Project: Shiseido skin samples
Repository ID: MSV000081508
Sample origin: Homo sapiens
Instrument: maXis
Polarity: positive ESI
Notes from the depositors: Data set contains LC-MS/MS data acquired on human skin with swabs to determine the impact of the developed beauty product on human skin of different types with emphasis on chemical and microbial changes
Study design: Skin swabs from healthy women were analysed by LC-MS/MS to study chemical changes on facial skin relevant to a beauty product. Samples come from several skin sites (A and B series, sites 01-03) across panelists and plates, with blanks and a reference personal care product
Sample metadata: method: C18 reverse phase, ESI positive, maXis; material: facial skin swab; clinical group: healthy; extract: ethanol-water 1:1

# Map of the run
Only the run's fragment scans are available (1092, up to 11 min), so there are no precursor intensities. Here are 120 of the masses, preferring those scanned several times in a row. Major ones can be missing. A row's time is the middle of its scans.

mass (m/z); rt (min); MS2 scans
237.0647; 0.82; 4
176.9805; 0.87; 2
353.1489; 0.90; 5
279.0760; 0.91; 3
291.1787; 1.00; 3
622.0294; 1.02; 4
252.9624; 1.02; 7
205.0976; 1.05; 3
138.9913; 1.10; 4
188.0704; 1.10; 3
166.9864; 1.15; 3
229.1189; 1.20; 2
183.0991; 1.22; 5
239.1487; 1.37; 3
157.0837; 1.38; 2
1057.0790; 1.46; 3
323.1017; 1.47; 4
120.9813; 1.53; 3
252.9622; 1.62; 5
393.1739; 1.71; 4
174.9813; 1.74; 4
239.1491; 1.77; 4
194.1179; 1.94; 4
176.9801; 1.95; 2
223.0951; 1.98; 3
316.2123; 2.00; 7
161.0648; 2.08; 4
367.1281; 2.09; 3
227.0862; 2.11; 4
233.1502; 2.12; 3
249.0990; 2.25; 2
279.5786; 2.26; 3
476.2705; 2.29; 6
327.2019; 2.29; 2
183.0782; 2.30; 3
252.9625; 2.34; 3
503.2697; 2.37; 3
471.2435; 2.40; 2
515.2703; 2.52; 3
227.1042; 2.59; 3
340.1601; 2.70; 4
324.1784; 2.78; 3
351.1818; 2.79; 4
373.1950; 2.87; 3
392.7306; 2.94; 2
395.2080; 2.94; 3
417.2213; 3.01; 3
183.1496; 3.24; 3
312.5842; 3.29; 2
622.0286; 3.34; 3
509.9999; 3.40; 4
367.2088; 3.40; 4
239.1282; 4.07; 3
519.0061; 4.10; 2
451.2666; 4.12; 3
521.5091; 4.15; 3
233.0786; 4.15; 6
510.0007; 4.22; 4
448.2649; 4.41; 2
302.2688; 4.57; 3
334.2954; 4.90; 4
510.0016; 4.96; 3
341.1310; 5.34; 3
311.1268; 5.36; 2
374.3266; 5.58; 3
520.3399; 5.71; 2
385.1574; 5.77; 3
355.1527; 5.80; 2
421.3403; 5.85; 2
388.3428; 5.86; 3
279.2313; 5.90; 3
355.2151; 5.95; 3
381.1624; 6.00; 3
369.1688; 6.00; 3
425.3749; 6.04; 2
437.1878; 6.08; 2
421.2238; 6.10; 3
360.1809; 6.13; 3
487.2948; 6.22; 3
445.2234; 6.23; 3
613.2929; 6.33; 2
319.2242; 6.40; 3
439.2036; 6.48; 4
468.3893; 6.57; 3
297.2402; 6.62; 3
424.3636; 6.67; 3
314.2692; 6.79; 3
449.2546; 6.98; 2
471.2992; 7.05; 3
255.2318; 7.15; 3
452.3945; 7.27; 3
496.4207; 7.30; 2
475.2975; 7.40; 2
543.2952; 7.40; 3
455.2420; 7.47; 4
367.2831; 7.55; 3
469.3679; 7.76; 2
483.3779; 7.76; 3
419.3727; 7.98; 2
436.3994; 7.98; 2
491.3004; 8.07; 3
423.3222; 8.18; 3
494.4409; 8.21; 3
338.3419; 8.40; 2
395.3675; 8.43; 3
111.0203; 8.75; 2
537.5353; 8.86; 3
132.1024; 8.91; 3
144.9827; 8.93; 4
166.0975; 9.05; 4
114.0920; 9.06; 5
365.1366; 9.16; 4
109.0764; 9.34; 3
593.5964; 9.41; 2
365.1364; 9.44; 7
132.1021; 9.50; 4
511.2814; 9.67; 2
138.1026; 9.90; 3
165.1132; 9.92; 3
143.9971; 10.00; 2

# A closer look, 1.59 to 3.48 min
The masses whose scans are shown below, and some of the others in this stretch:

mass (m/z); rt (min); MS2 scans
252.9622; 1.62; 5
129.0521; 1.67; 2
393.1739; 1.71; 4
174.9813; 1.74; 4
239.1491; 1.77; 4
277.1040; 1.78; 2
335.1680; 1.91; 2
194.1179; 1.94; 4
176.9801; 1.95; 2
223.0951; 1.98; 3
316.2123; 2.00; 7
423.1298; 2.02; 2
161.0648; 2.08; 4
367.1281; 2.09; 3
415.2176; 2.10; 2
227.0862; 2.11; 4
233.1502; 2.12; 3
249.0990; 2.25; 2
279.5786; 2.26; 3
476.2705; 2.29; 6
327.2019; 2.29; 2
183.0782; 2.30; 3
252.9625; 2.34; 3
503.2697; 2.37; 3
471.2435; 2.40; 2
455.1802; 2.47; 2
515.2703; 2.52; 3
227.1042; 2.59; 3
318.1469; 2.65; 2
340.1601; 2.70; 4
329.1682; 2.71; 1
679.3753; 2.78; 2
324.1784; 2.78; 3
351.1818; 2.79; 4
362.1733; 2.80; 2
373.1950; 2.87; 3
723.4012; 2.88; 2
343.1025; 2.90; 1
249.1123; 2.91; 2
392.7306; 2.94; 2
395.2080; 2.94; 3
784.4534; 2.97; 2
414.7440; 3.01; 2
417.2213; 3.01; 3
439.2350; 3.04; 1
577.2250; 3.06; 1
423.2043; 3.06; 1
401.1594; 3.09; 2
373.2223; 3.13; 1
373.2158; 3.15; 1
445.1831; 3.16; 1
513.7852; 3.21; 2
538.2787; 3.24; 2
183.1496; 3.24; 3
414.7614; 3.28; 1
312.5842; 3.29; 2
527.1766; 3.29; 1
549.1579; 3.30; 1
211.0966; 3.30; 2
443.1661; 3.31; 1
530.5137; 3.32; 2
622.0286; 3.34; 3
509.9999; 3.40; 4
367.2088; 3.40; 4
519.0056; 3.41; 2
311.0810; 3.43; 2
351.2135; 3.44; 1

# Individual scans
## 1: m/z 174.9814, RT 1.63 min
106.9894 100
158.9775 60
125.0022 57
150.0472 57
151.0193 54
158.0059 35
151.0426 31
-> Likely inorganic or metal-containing ion. This scan alone may not settle the call.

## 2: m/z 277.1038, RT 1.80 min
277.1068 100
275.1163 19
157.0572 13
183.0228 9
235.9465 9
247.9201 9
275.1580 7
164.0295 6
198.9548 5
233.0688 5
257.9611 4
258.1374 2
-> Tentative composition C10H22KO6+. This ion alone may not settle the call.

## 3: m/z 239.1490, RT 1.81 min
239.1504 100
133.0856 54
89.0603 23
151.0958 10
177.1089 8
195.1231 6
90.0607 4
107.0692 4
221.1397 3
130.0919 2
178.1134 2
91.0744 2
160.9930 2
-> pentaethylene glycol, OCCOCCOCCOCCOCCO; C10H22O6, [M+H]+. No standard was run.
Peaks:
89.0603 = C4H9O2+ (*CCOCCO)
107.0692 = C4H11O3+ (*OCCOCCO)
133.0856 = C6H13O3+ (*CCOCCOCCO)
151.0958 = C6H15O4+ (*OCCOCCOCCO)
195.1231 = C8H19O5+ (C2H4O lost)
221.1397 = C10H21O5+ (H2O lost)
239.1504 = precursor
Possible structures for C10H22O6 [M+H]+ (probability):
0.92 pentaethylene glycol, OCCOCCOCCOCCOCCO
0.08 other

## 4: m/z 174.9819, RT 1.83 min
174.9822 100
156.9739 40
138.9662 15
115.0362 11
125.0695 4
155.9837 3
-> Likely inorganic or metal-containing ion.

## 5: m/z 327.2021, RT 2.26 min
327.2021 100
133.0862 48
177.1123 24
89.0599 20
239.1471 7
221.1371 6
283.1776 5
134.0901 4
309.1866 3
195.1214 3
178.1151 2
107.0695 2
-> Composition C14H31O8+; not identified further.
Peaks:
89.0599 = C4H9O2+
107.0695 = C4H11O3+
133.0862 = C6H13O3+
177.1123 = C8H17O4+
195.1214 = C8H19O5+
221.1371 = C10H21O5+
239.1471 = C10H23O6+ (C4H8O2 lost)
283.1776 = C12H27O7+ (C2H4O lost)
327.2021 = precursor

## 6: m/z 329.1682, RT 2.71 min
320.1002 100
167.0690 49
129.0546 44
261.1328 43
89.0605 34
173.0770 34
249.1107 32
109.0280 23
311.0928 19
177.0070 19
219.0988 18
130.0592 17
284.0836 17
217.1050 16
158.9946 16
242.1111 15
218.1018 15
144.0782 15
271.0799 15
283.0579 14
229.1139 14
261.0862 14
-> Fragments with one fitting formula: 89.0605 C4H9O2+. No formula scored well. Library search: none.

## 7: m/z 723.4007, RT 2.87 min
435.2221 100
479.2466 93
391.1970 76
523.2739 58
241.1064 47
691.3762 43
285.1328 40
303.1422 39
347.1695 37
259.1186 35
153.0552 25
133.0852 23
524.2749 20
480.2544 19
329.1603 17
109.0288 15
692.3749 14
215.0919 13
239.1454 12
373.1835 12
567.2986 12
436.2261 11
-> Precursor loses CH4O to 691.3762. Tentative formulas, best first: C38H59O13+ 0.11. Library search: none.

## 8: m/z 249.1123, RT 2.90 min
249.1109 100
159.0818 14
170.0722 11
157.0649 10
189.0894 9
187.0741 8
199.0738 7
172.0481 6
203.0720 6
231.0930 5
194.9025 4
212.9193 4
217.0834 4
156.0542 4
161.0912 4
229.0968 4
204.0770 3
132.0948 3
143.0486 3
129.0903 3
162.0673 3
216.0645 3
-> Tentative composition C14H17O4+.
Peaks:
129.0903 = C7H13O2+
143.0486 = C10H7O+
157.0649 = C11H9O+ (C3H8O3 lost)
159.0818 = C11H11O+ (C3H6O3 lost)
187.0741 = C12H11O2+ (C2H6O2 lost)
189.0894 = C12H13O2+ (C2H4O2 lost)
199.0738 = C13H11O2+
203.0720 = C12H11O3+ (C2H6O lost)
249.1109 = precursor

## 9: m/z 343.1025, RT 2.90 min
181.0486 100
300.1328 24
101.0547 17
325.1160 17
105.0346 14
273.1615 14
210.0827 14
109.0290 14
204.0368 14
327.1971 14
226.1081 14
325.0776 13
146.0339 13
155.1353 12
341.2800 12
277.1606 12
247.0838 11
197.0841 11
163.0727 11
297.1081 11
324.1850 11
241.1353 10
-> Composition C15H19O9+; not identified further. This scan alone may not settle the call. Some main peaks are unassigned, so the spectrum may be mixed.

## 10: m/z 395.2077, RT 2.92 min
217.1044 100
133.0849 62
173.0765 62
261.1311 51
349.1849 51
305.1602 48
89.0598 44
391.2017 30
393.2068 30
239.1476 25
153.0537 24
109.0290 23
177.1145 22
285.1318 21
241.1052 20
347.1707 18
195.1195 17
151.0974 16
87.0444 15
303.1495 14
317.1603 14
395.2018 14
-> Precursor loses C6H6 to 317.1603. Fragments with one fitting formula: 89.0598 C4H9O2+, 87.0444 C4H7O2+. No formula scored well. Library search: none.

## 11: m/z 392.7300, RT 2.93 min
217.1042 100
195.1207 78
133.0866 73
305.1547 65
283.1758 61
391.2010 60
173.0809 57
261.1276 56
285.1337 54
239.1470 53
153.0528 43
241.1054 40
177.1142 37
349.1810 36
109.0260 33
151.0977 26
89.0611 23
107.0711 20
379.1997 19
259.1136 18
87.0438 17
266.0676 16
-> Fragments with one fitting formula: 89.0611 C4H9O2+, 87.0438 C4H7O2+. No formula scored well. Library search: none.

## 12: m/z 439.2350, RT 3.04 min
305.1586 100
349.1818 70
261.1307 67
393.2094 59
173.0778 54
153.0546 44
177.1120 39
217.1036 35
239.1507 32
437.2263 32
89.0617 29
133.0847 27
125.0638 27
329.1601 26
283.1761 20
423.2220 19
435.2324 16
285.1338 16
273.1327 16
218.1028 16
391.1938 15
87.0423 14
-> Fragments with one fitting formula: 89.0617 C4H9O2+, 87.0423 C4H7O2+. No formula scored well. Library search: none.

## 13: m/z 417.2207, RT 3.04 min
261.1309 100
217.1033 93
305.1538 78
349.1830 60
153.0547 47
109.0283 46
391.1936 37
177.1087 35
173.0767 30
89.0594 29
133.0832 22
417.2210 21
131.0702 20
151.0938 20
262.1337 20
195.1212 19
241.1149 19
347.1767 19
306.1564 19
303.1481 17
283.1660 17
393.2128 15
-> Fragments with one fitting formula: 89.0594 C4H9O2+. No formula scored well. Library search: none.

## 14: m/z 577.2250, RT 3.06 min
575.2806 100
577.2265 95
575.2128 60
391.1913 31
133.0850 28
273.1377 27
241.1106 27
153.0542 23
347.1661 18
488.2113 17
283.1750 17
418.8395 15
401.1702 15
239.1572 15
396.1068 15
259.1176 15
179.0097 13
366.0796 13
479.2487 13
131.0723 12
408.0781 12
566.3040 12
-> Tentative composition C27H38NaO12+. This ion alone may not settle the call.

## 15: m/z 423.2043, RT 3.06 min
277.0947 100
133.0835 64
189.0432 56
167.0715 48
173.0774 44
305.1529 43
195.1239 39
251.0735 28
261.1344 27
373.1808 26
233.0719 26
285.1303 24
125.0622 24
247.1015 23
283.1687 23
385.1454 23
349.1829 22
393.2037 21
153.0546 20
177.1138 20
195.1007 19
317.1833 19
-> Tentative composition C22H31O8+. This scan alone may not settle the call.

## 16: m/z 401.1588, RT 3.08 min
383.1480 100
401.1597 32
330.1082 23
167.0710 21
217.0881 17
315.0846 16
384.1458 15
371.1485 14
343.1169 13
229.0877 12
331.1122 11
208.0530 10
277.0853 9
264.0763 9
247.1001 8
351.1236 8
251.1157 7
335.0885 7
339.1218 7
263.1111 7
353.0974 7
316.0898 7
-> [M+H-H2O]+ of C22H26O8; probably syringaresinol, COc1cc(C2OCC3C(c4cc(OC)c(O)c(OC)c4)OCC23)cc(OC)c1O or a near isomer.
Peaks:
167.0710 = C9H11O3+
217.0881 = C13H13O3+
229.0877 = C14H13O3+
251.1157 = C10H19O7+
263.1111 = C11H19O7+
315.0846 = C17H15O6+ (C5H10O lost)
335.0885 = C20H15O5+
339.1218 = C20H19O5+ (C2H6O2 lost)
343.1169 = C19H19O6+ (C3H6O lost)
351.1236 = C21H19O5+
371.1485 = C21H23O6+ (CH2O lost)
383.1480 = C22H23O6+ (H2O lost)
401.1597 = precursor
Possible structures for C22H26O8 [M+H-H2O]+ (probability):
0.48 syringaresinol, COc1cc(C2OCC3C(c4cc(OC)c(O)c(OC)c4)OCC23)cc(OC)c1O
0.52 other

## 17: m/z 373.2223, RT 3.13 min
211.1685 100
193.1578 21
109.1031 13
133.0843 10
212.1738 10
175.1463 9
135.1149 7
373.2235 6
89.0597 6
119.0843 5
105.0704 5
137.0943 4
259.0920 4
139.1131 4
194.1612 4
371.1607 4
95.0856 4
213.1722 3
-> Tentatively CC1=C(CCC(C)OC2OC(CO)C(O)C(O)C2O)C(C)(C)CC(=O)C1 or a related isomer (C19H32O7, [M+H]+).
Peaks:
89.0597 = C4H9O2+
105.0704 = C8H9+
109.1031 = C8H13+
119.0843 = C9H11+
133.0843 = C6H13O3+
175.1463 = C13H19+
193.1578 = C13H21O+
211.1685 = C13H23O2+
373.2235 = precursor

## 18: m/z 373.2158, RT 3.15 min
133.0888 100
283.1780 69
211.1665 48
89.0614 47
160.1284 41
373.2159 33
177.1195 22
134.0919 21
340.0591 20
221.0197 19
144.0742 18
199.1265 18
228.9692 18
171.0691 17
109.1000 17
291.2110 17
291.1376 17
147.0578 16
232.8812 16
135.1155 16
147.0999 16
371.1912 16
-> Fragments with one fitting formula: 89.0614 C4H9O2+. No formula scored well. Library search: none.

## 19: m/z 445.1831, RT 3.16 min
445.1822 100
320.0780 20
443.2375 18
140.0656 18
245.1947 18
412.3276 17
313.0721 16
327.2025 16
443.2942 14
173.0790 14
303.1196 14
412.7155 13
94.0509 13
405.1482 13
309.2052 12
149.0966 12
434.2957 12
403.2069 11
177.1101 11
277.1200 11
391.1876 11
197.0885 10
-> Composition C22H30NaO8+; not identified further. This ion alone may not settle the call.

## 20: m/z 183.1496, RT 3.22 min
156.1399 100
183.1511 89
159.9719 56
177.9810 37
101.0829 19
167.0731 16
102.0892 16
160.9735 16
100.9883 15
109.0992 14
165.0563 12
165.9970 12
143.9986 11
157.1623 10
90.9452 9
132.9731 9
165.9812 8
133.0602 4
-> Composition C10H19N2O+; not identified further. This scan alone may not settle the call.

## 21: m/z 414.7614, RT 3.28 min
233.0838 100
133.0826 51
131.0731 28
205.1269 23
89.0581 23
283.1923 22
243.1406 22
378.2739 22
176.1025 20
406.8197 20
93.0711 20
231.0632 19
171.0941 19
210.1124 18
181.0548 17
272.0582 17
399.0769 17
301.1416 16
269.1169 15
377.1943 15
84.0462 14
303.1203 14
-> Fragments with one fitting formula: 93.0711 C7H9+, 89.0581 C4H9O2+, 84.0462 C4H6NO+. No formula scored well. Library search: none.

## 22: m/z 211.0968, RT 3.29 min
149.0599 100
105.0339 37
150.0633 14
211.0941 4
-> Likely 2-(2-Hydroxyethoxy)ethyl benzoate, O=C(OCCOCCO)c1ccccc1 (C11H14O4, [M+H]+).
Peaks:
105.0339 = C7H5O+ benzoyl
149.0599 = C9H9O2+ (*CCOC(=O)c1ccccc1)
Possible structures for C11H14O4 [M+H]+ (probability):
0.76 2-(2-Hydroxyethoxy)ethyl benzoate, O=C(OCCOCCO)c1ccccc1
0.24 other

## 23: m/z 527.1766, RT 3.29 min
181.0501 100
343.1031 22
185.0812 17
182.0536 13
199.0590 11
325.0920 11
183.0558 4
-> Tentatively COc1cc(C(=O)OCC2OC(Oc3cc(OC)c(OC)c(OC)c3)C(O)C(O)C2O)cc(OC)c1O or a related isomer (C24H30O13, [M+H]+). Likely class: Tannins.
Peaks:
181.0501 = C9H9O4+
185.0812 = C9H13O4+
199.0590 = C9H11O5+
325.0920 = C15H17O8+
343.1031 = C15H19O9+
Possible structures for C24H30O13 [M+H]+ (probability):
0.12 COc1cc(C(=O)OCC2OC(Oc3cc(OC)c(OC)c(OC)c3)C(O)C(O)C2O)cc(OC)c1O
0.04 COc1cc(OC)c(OC2OC(COC(=O)c3cc(OC)c(O)c(OC)c3)C(O)C(O)C2O)c(OC)c1 (in silico)
0.84 other

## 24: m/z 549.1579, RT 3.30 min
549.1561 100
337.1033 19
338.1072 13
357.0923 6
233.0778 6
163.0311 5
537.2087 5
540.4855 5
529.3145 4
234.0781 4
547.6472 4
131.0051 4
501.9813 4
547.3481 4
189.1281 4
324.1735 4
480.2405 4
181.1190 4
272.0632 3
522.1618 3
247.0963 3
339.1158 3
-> Comes out with scan 23, and together they fit one molecule, C24H30O13, as [M+H]+ there and [M+Na]+ here. So this ion is probably C24H30NaO13+.

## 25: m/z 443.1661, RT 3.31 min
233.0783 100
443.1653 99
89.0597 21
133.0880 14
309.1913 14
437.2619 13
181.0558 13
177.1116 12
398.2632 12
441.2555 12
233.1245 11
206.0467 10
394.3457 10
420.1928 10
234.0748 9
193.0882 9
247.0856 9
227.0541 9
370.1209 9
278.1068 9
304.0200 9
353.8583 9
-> Appears at about the same time as scan 22, and together they fit one molecule, C11H14O4, as [M+H]+ there and [2M+Na]+ here. That would make the ion C22H28NaO8+.
Peaks:
89.0597 = C4H9O2+
177.1116 = C8H17O4+
193.0882 = C11H13O3+
233.0783 = C11H14NaO4+
443.1653 = precursor

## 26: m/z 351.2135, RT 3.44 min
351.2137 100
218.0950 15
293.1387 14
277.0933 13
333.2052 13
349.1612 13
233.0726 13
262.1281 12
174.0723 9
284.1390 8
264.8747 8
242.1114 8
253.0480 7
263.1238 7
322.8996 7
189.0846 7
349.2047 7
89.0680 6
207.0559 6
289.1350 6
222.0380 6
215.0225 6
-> Tentative composition C18H32NaO5+. This spectrum alone may not be enough to confirm it.

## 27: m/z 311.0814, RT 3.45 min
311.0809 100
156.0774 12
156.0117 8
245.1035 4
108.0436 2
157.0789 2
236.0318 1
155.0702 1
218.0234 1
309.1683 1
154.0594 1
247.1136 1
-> [M+H]+ of Sulfadimethoxine (C12H14N4O4S); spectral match. COc1cc(NS(=O)(=O)c2ccc(N)cc2)nc(OC)n1.
Peaks:
108.0436 = C6H6NO+
156.0117 = C6H6NO2S+ (*S(=O)(=O)c1ccc(N)cc1)
156.0774 = C6H10N3O2+ (*Nc1cc(OC)nc(OC)n1)
218.0234 = C6H8N3O4S+ (*S(=O)(=O)Nc1cc(OC)nc(OC)n1)
245.1035 = C12H13N4O2+ (H2O2S lost)
311.0809 = precursor

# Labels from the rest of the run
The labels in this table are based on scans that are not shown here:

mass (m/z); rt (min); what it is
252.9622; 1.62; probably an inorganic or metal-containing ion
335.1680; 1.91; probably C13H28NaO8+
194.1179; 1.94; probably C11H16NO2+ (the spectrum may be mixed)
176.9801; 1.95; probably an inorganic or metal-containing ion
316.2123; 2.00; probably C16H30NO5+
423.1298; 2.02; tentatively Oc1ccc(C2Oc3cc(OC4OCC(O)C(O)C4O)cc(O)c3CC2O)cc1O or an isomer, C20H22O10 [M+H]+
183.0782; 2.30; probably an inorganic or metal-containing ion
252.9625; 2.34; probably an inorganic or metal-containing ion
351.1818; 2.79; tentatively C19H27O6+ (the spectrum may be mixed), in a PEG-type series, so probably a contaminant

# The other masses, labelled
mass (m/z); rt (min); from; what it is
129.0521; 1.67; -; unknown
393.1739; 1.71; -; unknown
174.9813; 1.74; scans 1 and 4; probably an inorganic or metal-containing ion
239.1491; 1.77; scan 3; pentaethylene glycol, C10H22O6 [M+H]+, usually a lab contaminant
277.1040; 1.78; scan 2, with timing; probably [M+K]+ of the molecule that gives 239.1491 (pentaethylene glycol), usually a lab contaminant
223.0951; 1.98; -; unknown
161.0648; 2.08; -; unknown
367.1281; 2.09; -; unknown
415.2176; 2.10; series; likely an ethoxylated polymer, in a series 44.026 Da apart in neutral mass
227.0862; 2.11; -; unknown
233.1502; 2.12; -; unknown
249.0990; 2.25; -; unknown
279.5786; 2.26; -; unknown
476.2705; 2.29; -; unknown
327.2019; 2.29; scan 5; C14H31O8+, in a PEG-type series, so probably a contaminant
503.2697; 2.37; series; likely an ethoxylated polymer, in a series 44.026 Da apart in neutral mass
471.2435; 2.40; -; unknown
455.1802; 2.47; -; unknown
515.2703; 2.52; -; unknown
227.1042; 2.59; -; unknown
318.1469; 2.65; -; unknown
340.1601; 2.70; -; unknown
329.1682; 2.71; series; likely an ethoxylated polymer, in a series 44.026 Da apart in neutral mass
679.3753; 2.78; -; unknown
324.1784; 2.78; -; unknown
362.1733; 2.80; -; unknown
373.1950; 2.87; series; likely an ethoxylated polymer, in a series 44.026 Da apart in neutral mass
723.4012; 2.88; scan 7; unknown
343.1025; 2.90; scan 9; probably C15H19O9+ (the spectrum may be mixed)
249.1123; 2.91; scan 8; tentatively C14H17O4+
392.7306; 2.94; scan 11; unknown
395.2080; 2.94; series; likely an ethoxylated polymer, in a series 44.026 Da apart in neutral mass
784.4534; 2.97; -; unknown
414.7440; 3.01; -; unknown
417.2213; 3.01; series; likely an ethoxylated polymer, in a series 44.026 Da apart in neutral mass
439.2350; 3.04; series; likely an ethoxylated polymer, in a series 44.026 Da apart in neutral mass
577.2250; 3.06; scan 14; tentatively C27H38NaO12+
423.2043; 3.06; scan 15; tentatively C22H31O8+
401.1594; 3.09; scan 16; likely syringaresinol or an isomer, C22H26O8 [M+H-H2O]+
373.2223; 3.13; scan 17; tentatively CC1=C(CCC(C)OC2OC(CO)C(O)C(O)C2O)C(C)(C)CC(=O)C1 or an isomer, C19H32O7 [M+H]+
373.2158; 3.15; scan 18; unknown
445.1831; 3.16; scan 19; probably C22H30NaO8+
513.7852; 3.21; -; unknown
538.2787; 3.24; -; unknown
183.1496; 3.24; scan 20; probably C10H19N2O+
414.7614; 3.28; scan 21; unknown
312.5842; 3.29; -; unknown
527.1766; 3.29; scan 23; tentatively COc1cc(C(=O)OCC2OC(Oc3cc(OC)c(OC)c(OC)c3)C(O)C(O)C2O)cc(OC)c1O or an isomer, C24H30O13 [M+H]+
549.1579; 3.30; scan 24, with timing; probably [M+Na]+ of the molecule that gives 527.1766 (C24H30O13)
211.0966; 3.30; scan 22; likely 2-(2-Hydroxyethoxy)ethyl benzoate, C11H14O4 [M+H]+, usually a lab contaminant
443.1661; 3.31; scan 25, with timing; probably [2M+Na]+ of the molecule that gives 211.0966 (likely 2-(2-Hydroxyethoxy)ethyl benzoate), usually a lab contaminant
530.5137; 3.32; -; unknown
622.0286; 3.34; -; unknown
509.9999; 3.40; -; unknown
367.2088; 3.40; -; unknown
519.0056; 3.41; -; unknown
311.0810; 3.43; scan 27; putatively Sulfadimethoxine, C12H14N4O4S [M+H]+, often an added standard
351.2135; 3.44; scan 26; tentatively C18H32NaO5+

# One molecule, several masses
- At 1.77 min, 2 masses probably come from one molecule, pentaethylene glycol (C10H22O6), usually a lab contaminant: 239.1491 [M+H]+ and 277.1040 [M+K]+.
- At 3.29 min, 2 masses probably come from one molecule, tentatively COc1cc(C(=O)OCC2OC(Oc3cc(OC)c(OC)c(OC)c3)C(O)C(O)C2O)cc(OC)c1O or an isomer (C24H30O13): 527.1766 [M+H]+ and 549.1579 [M+Na]+.
- At 3.30 min, 2 masses probably come from one molecule, likely 2-(2-Hydroxyethoxy)ethyl benzoate (C11H14O4), usually a lab contaminant: 211.0966 [M+H]+ and 443.1661 [2M+Na]+.